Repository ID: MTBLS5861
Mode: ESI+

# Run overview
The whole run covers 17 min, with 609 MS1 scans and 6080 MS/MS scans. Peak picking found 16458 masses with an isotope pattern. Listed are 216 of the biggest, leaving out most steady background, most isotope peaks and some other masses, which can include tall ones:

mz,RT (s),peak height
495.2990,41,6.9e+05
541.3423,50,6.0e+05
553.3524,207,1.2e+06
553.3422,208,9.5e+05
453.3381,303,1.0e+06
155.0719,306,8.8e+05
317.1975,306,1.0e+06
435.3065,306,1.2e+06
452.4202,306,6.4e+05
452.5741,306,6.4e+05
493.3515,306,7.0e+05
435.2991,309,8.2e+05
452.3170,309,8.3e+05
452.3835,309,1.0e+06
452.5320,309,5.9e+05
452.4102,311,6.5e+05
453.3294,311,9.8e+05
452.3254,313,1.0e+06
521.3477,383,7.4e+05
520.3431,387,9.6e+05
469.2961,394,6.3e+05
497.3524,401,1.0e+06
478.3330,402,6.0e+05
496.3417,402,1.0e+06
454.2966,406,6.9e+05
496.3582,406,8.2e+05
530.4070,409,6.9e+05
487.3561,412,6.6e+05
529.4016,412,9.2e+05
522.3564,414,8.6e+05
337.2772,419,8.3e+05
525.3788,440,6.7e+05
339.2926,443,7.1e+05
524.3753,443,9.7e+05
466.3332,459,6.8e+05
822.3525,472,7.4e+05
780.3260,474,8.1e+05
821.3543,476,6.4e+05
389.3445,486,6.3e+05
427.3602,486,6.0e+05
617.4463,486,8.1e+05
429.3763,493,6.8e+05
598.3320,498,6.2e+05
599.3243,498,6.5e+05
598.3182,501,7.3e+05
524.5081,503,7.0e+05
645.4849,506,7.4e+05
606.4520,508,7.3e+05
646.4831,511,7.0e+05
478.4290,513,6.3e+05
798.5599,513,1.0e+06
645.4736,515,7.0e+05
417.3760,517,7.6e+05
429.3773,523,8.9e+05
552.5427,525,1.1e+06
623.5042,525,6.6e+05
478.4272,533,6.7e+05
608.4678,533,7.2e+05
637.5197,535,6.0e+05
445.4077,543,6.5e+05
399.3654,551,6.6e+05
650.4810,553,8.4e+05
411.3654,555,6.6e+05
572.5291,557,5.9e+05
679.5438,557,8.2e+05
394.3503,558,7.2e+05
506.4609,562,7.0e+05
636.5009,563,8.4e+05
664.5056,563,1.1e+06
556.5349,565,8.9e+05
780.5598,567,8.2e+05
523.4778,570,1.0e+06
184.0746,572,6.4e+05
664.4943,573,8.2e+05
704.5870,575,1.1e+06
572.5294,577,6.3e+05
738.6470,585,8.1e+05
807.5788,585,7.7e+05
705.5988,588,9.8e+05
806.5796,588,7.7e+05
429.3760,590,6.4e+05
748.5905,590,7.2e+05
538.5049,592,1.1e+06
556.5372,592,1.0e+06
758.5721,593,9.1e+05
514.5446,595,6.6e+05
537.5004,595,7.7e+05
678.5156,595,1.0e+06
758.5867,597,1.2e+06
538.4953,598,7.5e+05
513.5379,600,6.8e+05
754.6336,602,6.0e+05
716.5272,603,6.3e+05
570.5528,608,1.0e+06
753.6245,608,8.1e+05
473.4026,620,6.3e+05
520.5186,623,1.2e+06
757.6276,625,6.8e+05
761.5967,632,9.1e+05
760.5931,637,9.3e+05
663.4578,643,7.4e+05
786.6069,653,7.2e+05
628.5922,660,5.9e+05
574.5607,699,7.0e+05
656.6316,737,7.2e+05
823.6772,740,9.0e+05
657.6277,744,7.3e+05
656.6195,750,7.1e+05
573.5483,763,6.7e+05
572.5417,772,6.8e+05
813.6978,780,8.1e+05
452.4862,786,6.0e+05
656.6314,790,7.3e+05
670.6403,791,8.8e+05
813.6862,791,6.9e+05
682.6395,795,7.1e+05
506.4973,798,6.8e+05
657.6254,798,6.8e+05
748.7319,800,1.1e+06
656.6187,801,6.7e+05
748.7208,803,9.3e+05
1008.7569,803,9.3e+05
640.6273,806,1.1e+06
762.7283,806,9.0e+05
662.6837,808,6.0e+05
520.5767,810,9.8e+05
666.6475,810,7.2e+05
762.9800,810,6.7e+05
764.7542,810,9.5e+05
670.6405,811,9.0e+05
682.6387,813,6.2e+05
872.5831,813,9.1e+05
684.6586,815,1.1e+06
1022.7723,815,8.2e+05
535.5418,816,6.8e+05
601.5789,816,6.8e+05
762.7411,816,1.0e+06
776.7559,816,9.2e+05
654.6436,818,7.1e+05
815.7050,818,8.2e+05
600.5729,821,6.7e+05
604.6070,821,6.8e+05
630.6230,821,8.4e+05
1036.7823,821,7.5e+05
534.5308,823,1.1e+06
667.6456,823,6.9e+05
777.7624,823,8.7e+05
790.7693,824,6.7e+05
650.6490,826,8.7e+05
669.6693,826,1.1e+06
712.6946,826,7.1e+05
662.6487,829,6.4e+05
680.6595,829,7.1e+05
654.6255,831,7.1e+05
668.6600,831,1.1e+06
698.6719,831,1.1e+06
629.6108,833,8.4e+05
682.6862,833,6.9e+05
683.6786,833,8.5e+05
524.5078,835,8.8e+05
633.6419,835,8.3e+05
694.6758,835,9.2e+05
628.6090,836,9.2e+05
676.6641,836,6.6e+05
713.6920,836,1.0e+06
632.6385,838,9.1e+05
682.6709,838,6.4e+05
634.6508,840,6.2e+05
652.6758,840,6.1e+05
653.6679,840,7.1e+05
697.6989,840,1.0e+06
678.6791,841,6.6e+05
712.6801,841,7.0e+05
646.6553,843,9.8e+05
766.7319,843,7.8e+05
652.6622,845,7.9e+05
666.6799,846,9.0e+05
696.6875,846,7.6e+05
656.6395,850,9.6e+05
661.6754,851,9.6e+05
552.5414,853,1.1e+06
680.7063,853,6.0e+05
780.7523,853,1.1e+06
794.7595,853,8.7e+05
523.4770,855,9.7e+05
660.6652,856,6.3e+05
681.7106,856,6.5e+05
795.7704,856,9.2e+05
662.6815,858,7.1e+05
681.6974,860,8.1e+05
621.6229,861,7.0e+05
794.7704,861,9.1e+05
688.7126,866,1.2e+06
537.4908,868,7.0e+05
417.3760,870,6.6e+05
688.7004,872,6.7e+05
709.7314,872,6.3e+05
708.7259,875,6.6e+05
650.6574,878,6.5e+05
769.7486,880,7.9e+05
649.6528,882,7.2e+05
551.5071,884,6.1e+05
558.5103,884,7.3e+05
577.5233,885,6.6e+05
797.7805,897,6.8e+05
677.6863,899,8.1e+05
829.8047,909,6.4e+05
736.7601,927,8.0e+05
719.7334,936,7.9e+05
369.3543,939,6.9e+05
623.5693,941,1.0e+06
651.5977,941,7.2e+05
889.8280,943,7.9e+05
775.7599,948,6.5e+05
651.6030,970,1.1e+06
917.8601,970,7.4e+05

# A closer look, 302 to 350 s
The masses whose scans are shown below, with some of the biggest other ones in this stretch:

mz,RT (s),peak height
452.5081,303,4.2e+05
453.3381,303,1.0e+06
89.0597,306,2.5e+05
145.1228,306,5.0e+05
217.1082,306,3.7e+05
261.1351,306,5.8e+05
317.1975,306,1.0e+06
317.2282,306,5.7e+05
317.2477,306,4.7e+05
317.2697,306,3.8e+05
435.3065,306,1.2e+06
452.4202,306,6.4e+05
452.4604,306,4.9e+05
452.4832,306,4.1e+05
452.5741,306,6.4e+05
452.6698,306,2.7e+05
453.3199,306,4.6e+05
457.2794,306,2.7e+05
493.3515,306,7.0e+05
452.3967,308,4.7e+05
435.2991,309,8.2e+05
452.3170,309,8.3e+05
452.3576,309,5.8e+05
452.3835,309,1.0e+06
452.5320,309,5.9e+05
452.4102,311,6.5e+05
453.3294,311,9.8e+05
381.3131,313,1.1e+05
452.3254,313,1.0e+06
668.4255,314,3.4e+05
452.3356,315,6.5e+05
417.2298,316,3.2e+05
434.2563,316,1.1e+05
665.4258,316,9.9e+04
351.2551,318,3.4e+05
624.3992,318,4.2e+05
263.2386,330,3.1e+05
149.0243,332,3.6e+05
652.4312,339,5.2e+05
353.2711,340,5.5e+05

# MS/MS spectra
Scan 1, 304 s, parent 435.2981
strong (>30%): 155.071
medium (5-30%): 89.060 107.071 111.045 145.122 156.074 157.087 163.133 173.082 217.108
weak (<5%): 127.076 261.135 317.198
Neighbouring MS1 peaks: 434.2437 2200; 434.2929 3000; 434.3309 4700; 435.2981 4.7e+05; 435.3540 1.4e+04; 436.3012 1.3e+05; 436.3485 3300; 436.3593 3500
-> Level 3: C22H42O8 | [M+H]+ | Bis[2-(2-butoxyethoxy)ethyl] hexandioate or isomer | CCCCOCCOCCOC(=O)CCCCC(=O)OCCOCCOCCCC.
Assigned peaks:
317.198 C16H29O6+
261.135 C12H21O6+
217.108 C10H17O5+
173.082 C8H13O4+
163.133 C8H19O3+
157.087 C8H13O3+
155.071 C8H11O3+
145.122 C8H17O2+
127.076 C7H11O2+
111.045 C6H7O2+
107.071 C4H11O3+
89.060 C4H9O2+

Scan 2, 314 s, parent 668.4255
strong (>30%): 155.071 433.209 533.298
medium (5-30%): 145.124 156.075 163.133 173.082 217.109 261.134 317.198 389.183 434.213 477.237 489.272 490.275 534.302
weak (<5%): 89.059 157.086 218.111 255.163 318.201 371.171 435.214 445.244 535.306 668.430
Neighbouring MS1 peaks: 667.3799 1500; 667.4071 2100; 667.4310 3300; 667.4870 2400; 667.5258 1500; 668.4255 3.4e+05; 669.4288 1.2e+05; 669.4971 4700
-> Small ions: 163.133 C8H19O3+, 145.124 C8H17O2+.

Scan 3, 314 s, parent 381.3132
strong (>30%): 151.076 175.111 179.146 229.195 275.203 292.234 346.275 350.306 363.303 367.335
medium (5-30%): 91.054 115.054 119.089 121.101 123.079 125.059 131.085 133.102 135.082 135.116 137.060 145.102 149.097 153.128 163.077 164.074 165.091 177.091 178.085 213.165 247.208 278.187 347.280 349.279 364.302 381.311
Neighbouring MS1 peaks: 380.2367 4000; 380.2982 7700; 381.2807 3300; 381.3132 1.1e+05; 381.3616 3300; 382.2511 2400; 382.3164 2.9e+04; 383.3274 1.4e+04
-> Best ion formula, uncertain: C22H41N2O3+. The call may need more than this one scan. (p = 0.65).
Assigned peaks:
381.311 C22H41N2O3+ (precursor)
363.303 C22H39N2O2+
346.275 C22H36NO2+
278.187 C17H26O3+•
247.208 C17H27O+
177.091 C11H13O2+
165.091 C10H13O2+
163.077 C10H11O2+
153.128 C10H17O+
151.076 C9H11O2+
149.097 C10H13O+
145.102 C11H13+
137.060 C8H9O2+
135.082 C9H11O+
133.102 C10H13+
131.085 C10H11+
125.059 C7H9O2+
121.101 C9H13+
115.054 C9H7+
91.054 C7H7+

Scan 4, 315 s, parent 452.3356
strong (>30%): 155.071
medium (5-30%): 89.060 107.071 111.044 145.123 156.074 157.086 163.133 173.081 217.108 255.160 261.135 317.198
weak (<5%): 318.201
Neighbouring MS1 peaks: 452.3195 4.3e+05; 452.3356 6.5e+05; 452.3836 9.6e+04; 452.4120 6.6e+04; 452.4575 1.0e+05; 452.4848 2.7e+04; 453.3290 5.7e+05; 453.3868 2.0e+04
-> Small ions: 163.133 C8H19O3+, 107.071 C4H11O3+, 89.060 C4H9O2+. Often a marker: 89.060 (polyethylene glycol unit); isomers are possible. The spectrum may be mixed.

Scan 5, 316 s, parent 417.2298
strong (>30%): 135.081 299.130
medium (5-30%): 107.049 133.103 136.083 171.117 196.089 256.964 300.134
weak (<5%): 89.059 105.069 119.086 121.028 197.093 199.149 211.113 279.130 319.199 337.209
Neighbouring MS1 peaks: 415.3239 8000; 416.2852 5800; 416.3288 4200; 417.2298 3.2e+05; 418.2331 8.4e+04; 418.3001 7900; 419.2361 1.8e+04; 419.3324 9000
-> Best ion formula, uncertain: C24H33O6+. (p = 0.83).
Assigned peaks:
299.130 C18H19O4+
196.089 C14H12O+•
171.117 C13H15+
135.081 C9H11O+
107.049 C7H7O+
Candidates for C24H32O6 [M+H]+, with the chance of each:
CC(=O)OC1(C(=O)CO)CCC2C3CC(C)C4=CC(=O)C=CC4(C)C3C(O)CC21C, p=0.06
Methylprednisolone acetate, CC(=O)OCC(=O)C1(O)CCC2C3CC(C)C4=CC(=O)C=CC4(C)C3C(O)CC21C, p=0.04
CC1CC2C(CCC3(C)C(C(=O)COC(=O)C(O)O)CCC23)C2(C)C=CC(=O)C=C12, p=0.03
not listed, p=0.87

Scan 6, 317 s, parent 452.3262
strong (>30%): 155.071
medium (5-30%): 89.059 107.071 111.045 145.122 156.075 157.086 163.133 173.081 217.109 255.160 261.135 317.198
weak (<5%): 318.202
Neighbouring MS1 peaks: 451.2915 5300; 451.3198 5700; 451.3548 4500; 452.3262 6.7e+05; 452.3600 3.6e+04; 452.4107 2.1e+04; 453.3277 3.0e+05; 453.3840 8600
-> This mass peaks at the same time as that of scan 1, and together they fit one molecule, C22H42O8, as [M+H]+ there and [M+NH4]+ here. [M+NH4]+ of C22H42O8; best candidate, uncertain: Bis[2-(2-butoxyethoxy)ethyl] hexandioate, CCCCOCCOCCOC(=O)CCCCC(=O)OCCOCCOCCCC. (p = 0.66).
Assigned peaks:
217.109 C10H17O5+
173.081 C8H13O4+
163.133 C8H19O3+
157.086 C8H13O3+
155.071 C8H11O3+
145.122 C8H17O2+
111.045 C6H7O2+
107.071 C4H11O3+
89.059 C4H9O2+
Candidates for C22H42O8 [M+NH4]+, with the chance of each:
Bis[2-(2-butoxyethoxy)ethyl] hexandioate, CCCCOCCOCCOC(=O)CCCCC(=O)OCCOCCOCCCC, p=0.66
bis[2-[2-(2-methylpropoxy)ethoxy]ethyl] hexanedioate, CC(C)COCCOCCOC(=O)CCCCC(=O)OCCOCCOCC(C)C, p=0.05
not listed, p=0.29

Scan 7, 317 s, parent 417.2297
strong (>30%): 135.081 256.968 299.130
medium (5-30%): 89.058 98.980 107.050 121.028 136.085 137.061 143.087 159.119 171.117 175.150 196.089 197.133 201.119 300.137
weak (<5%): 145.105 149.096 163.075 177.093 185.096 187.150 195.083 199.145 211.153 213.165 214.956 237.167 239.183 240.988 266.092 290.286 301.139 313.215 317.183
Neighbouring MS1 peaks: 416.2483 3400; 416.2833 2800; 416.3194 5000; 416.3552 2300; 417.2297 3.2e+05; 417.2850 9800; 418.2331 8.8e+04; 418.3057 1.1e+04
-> Best ion formula, uncertain: C24H33O6+. (p = 0.86).
Assigned peaks:
300.137 C18H20O4+•
299.130 C18H19O4+
213.165 C16H21+
197.133 C15H17+
196.089 C14H12O+•
187.150 C14H19+
171.117 C13H15+
137.061 C8H9O2+
135.081 C9H11O+
121.028 C7H5O2+
107.050 C7H7O+
Candidates for C24H32O6 [M+H]+, with the chance of each:
Methylprednisolone acetate, CC(=O)OCC(=O)C1(O)CCC2C3CC(C)C4=CC(=O)C=CC4(C)C3C(O)CC21C, p=0.10
CCOc1ccc(Cc2cc(C3CC(O)CC(CO)O3)c(OCC)cc2OC)cc1, p=0.04
not listed, p=0.86

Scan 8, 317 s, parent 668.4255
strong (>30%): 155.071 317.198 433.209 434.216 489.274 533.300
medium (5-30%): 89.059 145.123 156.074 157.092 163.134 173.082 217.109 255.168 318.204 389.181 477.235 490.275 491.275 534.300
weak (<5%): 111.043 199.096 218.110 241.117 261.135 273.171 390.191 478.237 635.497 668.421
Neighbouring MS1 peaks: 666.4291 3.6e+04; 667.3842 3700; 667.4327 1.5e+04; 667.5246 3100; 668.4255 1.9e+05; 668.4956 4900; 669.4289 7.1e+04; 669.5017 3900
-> Small ions: 163.134 C8H19O3+, 145.123 C8H17O2+.

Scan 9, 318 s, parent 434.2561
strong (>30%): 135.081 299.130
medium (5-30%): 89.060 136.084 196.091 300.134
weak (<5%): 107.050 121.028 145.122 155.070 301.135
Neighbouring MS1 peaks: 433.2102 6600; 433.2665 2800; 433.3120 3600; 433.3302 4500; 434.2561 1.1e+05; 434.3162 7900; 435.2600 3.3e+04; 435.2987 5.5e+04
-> Best ion formula, uncertain: C24H36NO6+. This ion alone may not settle the call. Much of the strong signal is not assigned to this ion.

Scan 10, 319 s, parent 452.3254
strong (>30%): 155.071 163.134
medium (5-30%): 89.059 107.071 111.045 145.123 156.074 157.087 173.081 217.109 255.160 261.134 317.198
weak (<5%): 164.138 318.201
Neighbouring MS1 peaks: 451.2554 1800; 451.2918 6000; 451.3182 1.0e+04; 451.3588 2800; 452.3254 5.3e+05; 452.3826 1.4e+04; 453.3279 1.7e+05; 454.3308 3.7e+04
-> This mass peaks at the same time as that of scan 1, and together they fit one molecule, C22H42O8, as [M+H]+ there and [M+NH4]+ here. [M+NH4]+ of C22H42O8; best candidate, uncertain: Bis[2-(2-butoxyethoxy)ethyl] hexandioate, CCCCOCCOCCOC(=O)CCCCC(=O)OCCOCCOCCCC. (p = 0.66).
Assigned peaks:
217.109 C10H17O5+
173.081 C8H13O4+
163.134 C8H19O3+
157.087 C8H13O3+
155.071 C8H11O3+
145.123 C8H17O2+
111.045 C6H7O2+
107.071 C4H11O3+
89.059 C4H9O2+
Candidates for C22H42O8 [M+NH4]+, with the chance of each:
Bis[2-(2-butoxyethoxy)ethyl] hexandioate, CCCCOCCOCCOC(=O)CCCCC(=O)OCCOCCOCCCC, p=0.66
bis[2-[2-(2-methylpropoxy)ethoxy]ethyl] hexanedioate, CC(C)COCCOCCOC(=O)CCCCC(=O)OCCOCCOCC(C)C, p=0.05
not listed, p=0.29

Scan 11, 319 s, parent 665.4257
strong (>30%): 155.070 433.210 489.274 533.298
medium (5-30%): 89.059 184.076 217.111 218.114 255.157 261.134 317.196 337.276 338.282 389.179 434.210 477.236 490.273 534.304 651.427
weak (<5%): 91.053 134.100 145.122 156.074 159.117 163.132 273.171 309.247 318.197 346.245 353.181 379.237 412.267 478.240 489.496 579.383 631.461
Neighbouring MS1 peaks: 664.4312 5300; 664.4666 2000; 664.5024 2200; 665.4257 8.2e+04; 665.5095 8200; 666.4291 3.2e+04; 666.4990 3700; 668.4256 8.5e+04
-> Candidate ion formulas, none certain: C32H61N2O12+ 0.19. Small ions: 89.059 C4H9O2+.

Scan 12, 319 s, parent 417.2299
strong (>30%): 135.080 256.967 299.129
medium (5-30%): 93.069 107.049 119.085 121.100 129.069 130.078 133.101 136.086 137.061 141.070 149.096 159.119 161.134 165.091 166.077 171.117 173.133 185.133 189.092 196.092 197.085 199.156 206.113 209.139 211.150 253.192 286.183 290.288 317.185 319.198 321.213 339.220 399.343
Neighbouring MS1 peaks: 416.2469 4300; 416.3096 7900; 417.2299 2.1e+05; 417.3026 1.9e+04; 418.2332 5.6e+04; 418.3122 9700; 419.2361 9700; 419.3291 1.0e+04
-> Best ion formula, uncertain: C24H33O6+. (p = 0.62).
Assigned peaks:
299.129 C18H19O4+
209.139 C9H21O5+
189.092 C12H13O2+
185.133 C14H17+
173.133 C13H17+
171.117 C13H15+
165.091 C10H13O2+
161.134 C12H17+
141.070 C11H9+
137.061 C8H9O2+
135.080 C9H11O+
133.101 C10H13+
129.069 C10H9+
119.085 C9H11+
107.049 C7H7O+
93.069 C7H9+

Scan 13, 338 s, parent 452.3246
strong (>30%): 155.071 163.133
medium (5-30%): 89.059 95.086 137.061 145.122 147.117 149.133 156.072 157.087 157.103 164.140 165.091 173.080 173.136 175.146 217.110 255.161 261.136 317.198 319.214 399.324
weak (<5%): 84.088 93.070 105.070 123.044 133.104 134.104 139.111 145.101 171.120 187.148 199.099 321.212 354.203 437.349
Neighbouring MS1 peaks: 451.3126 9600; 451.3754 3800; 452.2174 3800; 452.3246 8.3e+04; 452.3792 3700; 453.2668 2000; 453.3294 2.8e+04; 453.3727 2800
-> This mass peaks at the same time as that of scan 1, and together they fit one molecule, C22H42O8, as [M+H]+ there and [M+NH4]+ here. [M+NH4]+ of C22H42O8; a weak lead is Bis[2-(2-butoxyethoxy)ethyl] hexandioate, CCCCOCCOCCOC(=O)CCCCC(=O)OCCOCCOCCCC or something close to it. (p = 0.58).
Assigned peaks:
319.214 C16H31O6+
217.110 C13H15NO2+•
187.148 C14H19+
165.091 C10H13O2+
163.133 C8H19O3+
157.087 C8H13O3+
155.071 C8H11O3+
149.133 C11H17+
147.117 C11H15+
145.122 C8H17O2+
145.101 C11H13+
137.061 C8H9O2+
123.044 C7H7O2+
105.070 C8H9+
95.086 C7H11+
89.059 C4H9O2+
Candidates for C22H42O8 [M+NH4]+, with the chance of each:
Bis[2-(2-butoxyethoxy)ethyl] hexandioate, CCCCOCCOCCOC(=O)CCCCC(=O)OCCOCCOCCCC, p=0.42
not listed, p=0.58

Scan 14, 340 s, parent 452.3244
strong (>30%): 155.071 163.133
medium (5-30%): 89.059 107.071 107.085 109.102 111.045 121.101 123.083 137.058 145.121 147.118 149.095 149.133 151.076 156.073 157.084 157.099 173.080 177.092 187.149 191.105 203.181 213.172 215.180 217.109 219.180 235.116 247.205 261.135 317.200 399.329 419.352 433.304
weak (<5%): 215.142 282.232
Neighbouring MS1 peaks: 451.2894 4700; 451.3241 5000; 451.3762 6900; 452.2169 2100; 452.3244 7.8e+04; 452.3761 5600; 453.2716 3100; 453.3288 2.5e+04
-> This mass peaks at the same time as that of scan 1, and together they fit one molecule, C22H42O8, as [M+H]+ there and [M+NH4]+ here. So this ion is probably C22H46NO8+.
Assigned peaks:
217.109 C13H15NO2+•
215.180 C16H23+
203.181 C15H23+
187.149 C14H19+
177.092 C11H13O2+
163.133 C8H19O3+
155.071 C8H11O3+
151.076 C9H11O2+
149.133 C11H17+
147.118 C11H15+
121.101 C9H13+
111.045 C6H7O2+
109.102 C8H13+
107.085 C8H11+
107.071 C4H11O3+
89.059 C4H9O2+

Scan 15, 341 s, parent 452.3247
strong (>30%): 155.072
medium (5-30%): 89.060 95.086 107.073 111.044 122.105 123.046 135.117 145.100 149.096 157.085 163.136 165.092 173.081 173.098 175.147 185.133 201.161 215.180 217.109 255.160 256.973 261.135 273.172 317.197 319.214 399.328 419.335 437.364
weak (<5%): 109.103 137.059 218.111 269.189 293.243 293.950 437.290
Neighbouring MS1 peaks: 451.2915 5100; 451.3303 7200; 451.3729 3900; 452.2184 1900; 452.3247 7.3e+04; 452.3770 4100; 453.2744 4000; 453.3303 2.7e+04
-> This mass peaks at the same time as that of scan 1, and together they fit one molecule, C22H42O8, as [M+H]+ there and [M+NH4]+ here. [M+NH4]+ of C22H42O8; a weak lead is Bis[2-(2-butoxyethoxy)ethyl] hexandioate, CCCCOCCOCCOC(=O)CCCCC(=O)OCCOCCOCCCC or something close to it. (p = 0.58).
Assigned peaks:
319.214 C16H31O6+
217.109 C10H17O5+
215.180 C16H23+
185.133 C14H17+
173.098 C12H13O+
173.081 C8H13O4+
165.092 C10H13O2+
163.136 C11H17N+•
155.072 C8H11O3+
149.096 C10H13O+
137.059 C8H9O2+
135.117 C10H15+
111.044 C6H7O2+
95.086 C7H11+
89.060 C4H9O2+
Candidates for C22H42O8 [M+NH4]+, with the chance of each:
Bis[2-(2-butoxyethoxy)ethyl] hexandioate, CCCCOCCOCCOC(=O)CCCCC(=O)OCCOCCOCCCC, p=0.35
CCCCCCCCCCCC(=O)OCC(O)C1OCC(OCCO)C1OCCO, p=0.15
not listed, p=0.50

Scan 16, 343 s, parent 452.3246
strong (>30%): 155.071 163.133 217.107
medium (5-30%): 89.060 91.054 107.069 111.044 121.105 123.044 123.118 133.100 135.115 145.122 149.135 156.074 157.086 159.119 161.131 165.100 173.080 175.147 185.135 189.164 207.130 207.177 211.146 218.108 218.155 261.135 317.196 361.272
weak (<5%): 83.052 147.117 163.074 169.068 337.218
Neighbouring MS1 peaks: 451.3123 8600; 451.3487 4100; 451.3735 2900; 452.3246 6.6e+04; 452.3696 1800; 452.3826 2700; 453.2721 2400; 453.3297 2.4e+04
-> This mass peaks at the same time as that of scan 1, and the two masses fit one molecule, C22H42O8, as [M+H]+ there and [M+NH4]+ here. [M+NH4]+ of C22H42O8; a weak lead is Bis[2-(2-butoxyethoxy)ethyl] hexandioate, CCCCOCCOCCOC(=O)CCCCC(=O)OCCOCCOCCCC or something close to it. (p = 0.58).
Assigned peaks:
218.155 C14H20NO+
217.107 C10H17O5+
189.164 C14H21+
173.080 C8H13O4+
163.133 C8H19O3+
157.086 C8H13O3+
155.071 C8H11O3+
147.117 C11H15+
145.122 C8H17O2+
123.118 C9H15+
123.044 C7H7O2+
111.044 C6H7O2+
91.054 C7H7+
89.060 C4H9O2+
Candidates for C22H42O8 [M+NH4]+, with the chance of each:
Bis[2-(2-butoxyethoxy)ethyl] hexandioate, CCCCOCCOCCOC(=O)CCCCC(=O)OCCOCCOCCCC, p=0.32
CCCCCCCCCCCC(=O)OCC(O)C1OCC(OCCO)C1OCCO, p=0.13
not listed, p=0.55

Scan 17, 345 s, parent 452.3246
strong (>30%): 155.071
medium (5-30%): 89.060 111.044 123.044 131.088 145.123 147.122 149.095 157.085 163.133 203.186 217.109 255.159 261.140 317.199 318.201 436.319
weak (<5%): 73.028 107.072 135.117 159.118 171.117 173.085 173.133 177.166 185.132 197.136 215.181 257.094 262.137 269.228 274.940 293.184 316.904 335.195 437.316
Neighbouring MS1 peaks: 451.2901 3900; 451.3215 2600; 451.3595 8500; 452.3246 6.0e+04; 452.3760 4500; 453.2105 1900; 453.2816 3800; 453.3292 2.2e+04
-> This mass peaks at the same time as that of scan 1, and together they fit one molecule, C22H42O8, as [M+H]+ there and [M+NH4]+ here. [M+NH4]+ of C22H42O8; a weak lead is Bis[2-(2-butoxyethoxy)ethyl] hexandioate, CCCCOCCOCCOC(=O)CCCCC(=O)OCCOCCOCCCC or something close to it. (p = 0.58).
Assigned peaks:
217.109 C10H17O5+
173.133 C13H17+
171.117 C13H15+
163.133 C8H19O3+
159.118 C12H15+
155.071 C8H11O3+
145.123 C8H17O2+
123.044 C7H7O2+
111.044 C6H7O2+
89.060 C4H9O2+
Candidates for C22H42O8 [M+NH4]+, with the chance of each:
Bis[2-(2-butoxyethoxy)ethyl] hexandioate, CCCCOCCOCCOC(=O)CCCCC(=O)OCCOCCOCCCC, p=0.32
CCCCCCCCCCCC(=O)OCC(O)C1OCC(OCCO)C1OCCO, p=0.12
not listed, p=0.56

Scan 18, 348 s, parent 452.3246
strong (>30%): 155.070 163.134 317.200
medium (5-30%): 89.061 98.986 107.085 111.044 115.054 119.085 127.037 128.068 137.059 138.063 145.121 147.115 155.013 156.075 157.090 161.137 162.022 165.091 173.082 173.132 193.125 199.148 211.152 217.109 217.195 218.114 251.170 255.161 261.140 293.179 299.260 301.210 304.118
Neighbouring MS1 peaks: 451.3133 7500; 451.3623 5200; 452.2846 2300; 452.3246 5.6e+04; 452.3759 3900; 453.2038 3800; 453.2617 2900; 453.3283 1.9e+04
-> This mass peaks at the same time as that of scan 1, and the two masses fit one molecule, C22H42O8, as [M+H]+ there and [M+NH4]+ here. The ion is then C22H46NO8+.
Assigned peaks:
299.260 C18H35O3+
217.195 C16H25+
217.109 C10H17O5+
199.148 C15H19+
173.132 C13H17+
173.082 C8H13O4+
165.091 C10H13O2+
163.134 C8H19O3+
157.090 C11H11N+•
155.070 C8H11O3+
137.059 C8H9O2+
119.085 C9H11+
115.054 C9H7+
111.044 C6H7O2+
107.085 C8H11+
89.061 C4H9O2+

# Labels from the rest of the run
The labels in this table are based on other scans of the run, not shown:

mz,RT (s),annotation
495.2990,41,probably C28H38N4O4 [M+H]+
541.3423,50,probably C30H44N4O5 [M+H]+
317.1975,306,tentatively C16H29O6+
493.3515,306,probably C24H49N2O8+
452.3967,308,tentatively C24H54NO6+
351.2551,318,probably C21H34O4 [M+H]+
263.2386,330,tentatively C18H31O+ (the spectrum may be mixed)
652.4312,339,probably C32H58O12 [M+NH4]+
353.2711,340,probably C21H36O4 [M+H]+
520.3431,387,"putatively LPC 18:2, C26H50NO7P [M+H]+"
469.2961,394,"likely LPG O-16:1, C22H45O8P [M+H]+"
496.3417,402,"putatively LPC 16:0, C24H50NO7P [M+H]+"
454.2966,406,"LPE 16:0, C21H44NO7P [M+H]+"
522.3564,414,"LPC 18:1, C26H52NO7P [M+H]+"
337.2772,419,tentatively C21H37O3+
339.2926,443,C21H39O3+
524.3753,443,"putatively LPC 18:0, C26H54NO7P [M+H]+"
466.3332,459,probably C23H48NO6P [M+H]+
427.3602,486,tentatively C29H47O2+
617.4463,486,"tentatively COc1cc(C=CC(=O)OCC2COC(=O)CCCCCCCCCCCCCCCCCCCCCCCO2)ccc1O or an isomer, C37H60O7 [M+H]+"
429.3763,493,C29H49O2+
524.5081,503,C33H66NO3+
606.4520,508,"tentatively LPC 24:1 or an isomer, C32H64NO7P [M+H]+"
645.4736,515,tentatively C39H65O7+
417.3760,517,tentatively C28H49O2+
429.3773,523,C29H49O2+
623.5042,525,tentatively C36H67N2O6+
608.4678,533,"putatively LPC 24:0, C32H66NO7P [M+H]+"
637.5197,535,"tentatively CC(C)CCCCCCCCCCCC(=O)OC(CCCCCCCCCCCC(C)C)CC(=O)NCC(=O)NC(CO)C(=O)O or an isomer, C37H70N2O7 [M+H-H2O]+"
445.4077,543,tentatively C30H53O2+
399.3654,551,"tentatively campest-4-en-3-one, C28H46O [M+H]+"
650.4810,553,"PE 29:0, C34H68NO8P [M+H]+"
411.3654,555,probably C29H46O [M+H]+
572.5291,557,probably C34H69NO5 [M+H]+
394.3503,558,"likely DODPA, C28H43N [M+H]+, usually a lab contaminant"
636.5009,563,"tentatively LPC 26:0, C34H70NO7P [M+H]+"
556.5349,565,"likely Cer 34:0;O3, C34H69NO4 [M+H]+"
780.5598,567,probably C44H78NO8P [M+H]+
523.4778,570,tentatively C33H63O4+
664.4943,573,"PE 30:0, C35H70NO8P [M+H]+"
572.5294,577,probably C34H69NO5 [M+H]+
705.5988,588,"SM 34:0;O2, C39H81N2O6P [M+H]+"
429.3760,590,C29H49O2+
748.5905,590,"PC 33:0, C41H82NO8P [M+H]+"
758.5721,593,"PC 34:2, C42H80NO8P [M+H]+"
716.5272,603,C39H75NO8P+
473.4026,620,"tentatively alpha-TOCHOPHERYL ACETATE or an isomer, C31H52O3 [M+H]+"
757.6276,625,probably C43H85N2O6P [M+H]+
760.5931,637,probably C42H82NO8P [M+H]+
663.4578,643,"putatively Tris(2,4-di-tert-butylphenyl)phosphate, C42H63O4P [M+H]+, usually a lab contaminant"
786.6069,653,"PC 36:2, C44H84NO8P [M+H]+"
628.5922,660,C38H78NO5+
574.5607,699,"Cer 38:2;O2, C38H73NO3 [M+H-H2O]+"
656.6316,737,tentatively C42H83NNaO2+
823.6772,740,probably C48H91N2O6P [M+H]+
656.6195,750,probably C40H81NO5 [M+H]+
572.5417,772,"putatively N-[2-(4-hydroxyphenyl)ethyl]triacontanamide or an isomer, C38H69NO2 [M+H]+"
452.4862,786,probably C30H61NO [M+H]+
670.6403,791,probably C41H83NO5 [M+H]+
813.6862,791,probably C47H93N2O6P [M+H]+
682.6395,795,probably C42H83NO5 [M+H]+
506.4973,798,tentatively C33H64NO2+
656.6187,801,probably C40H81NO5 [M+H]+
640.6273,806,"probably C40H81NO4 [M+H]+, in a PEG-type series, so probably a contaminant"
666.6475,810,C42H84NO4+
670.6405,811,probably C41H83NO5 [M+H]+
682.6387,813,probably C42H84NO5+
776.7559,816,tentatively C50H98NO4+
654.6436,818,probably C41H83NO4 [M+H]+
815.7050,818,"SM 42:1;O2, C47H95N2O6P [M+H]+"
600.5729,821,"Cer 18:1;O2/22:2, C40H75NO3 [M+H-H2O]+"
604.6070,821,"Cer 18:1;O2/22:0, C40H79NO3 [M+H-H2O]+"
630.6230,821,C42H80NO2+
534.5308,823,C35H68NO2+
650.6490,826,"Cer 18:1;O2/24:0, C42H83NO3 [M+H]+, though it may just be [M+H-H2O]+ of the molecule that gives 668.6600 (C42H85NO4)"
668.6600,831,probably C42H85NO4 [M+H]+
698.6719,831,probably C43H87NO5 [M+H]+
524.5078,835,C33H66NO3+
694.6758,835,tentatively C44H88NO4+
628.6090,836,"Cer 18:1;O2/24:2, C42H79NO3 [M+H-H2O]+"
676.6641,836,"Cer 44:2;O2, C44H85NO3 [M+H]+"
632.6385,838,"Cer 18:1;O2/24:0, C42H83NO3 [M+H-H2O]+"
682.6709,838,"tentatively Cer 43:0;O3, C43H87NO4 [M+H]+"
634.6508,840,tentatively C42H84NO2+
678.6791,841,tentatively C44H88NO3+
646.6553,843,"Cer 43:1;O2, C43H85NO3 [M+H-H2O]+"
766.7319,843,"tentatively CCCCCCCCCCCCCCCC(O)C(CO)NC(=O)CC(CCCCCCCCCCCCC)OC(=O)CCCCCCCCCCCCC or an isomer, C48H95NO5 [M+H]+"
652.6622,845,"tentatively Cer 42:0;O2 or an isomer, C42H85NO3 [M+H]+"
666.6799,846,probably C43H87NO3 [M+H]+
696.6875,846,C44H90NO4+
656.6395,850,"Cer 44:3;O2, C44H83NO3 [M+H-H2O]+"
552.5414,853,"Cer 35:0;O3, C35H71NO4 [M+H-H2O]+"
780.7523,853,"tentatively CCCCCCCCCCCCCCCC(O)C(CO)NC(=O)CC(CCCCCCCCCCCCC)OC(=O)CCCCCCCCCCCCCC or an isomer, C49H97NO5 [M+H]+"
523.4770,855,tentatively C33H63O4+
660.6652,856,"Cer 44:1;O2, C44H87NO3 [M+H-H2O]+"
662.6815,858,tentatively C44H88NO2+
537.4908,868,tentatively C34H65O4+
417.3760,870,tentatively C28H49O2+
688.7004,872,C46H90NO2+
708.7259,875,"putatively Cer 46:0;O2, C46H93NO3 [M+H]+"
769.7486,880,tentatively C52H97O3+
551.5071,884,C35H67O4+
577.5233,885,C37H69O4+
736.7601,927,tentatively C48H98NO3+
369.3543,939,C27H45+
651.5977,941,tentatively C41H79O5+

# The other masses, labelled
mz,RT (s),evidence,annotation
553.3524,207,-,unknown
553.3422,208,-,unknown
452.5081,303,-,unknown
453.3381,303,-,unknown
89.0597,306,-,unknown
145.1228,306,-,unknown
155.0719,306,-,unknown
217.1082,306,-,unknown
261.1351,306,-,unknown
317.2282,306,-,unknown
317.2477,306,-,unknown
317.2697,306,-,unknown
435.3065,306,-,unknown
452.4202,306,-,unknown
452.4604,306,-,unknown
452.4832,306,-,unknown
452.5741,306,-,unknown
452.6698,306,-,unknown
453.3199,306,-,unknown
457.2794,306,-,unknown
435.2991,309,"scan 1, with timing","probably [M+H]+ of the molecule that gives 452.3254 (tentatively Bis[2-(2-butoxyethoxy)ethyl] hexandioate), usually a lab contaminant"
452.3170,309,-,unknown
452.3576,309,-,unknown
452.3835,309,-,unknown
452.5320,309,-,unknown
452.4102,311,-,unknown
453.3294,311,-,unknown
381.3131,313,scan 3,tentatively C22H41N2O3+
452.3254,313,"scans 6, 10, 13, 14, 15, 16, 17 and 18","tentatively Bis[2-(2-butoxyethoxy)ethyl] hexandioate, C22H42O8 [M+NH4]+, usually a lab contaminant"
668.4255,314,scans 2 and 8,unknown
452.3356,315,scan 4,unknown
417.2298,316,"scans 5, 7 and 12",tentatively C24H33O6+
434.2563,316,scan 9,tentatively C24H36NO6+ (the spectrum may be mixed)
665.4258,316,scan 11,unknown
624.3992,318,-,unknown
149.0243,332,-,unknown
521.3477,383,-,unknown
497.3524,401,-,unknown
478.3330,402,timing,probably [M+H-H2O]+ of the molecule that gives 496.3417 (putatively LPC 16:0)
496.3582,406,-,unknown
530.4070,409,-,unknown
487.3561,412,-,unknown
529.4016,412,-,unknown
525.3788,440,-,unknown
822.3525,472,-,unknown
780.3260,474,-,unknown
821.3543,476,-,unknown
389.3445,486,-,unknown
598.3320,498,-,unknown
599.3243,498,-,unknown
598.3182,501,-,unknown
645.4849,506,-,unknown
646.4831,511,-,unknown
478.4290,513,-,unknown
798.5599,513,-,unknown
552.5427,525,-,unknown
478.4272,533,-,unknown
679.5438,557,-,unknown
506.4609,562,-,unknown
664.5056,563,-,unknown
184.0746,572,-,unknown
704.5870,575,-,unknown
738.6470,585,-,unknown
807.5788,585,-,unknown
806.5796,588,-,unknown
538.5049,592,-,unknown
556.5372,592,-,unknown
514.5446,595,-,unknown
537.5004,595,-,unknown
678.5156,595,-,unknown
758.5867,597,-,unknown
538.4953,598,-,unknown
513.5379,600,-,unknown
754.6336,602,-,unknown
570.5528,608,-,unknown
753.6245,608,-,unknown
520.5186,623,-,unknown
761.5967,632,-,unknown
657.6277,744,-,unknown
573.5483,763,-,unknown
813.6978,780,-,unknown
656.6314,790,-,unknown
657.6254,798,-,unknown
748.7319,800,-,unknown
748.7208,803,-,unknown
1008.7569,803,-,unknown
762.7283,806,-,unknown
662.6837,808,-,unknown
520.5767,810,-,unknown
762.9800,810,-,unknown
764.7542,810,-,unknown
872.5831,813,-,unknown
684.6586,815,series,"likely a PEG-type polymer or detergent, in a series 44.026 Da apart in neutral mass"
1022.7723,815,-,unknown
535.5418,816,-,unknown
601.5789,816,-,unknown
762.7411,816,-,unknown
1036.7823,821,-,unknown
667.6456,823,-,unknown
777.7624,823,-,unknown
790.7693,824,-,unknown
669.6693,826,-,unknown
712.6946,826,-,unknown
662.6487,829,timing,probably [M+H-2H2O]+ of the molecule that gives 698.6719 (C43H87NO5)
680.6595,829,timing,probably [M+H-H2O]+ of the molecule that gives 698.6719 (C43H87NO5)
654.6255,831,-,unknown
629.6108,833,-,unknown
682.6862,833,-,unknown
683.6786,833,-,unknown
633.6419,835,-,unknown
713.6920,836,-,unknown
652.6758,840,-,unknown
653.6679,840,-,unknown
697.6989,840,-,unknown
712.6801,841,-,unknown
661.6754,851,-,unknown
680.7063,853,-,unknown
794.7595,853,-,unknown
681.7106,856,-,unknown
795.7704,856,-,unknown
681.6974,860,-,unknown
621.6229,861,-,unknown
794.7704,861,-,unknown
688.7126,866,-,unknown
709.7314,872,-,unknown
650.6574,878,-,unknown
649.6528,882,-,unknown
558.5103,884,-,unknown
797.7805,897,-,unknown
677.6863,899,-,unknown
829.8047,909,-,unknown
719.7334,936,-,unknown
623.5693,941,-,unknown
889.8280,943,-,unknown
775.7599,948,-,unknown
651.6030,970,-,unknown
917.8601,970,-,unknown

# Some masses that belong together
- At 313 s, 2 masses probably come from one molecule, tentatively Bis[2-(2-butoxyethoxy)ethyl] hexandioate (C22H42O8), usually a lab contaminant: 452.3254 [M+NH4]+ and 435.2991 [M+H]+.
- At 402 s, 2 masses probably come from one molecule, putatively LPC 16:0 (C24H50NO7P): 496.3417 [M+H]+ and 478.3330 [M+H-H2O]+.
- At 831 s, 3 masses probably come from one molecule, C43H87NO5: 698.6719 [M+H]+, 680.6595 [M+H-H2O]+ and 662.6487 [M+H-2H2O]+.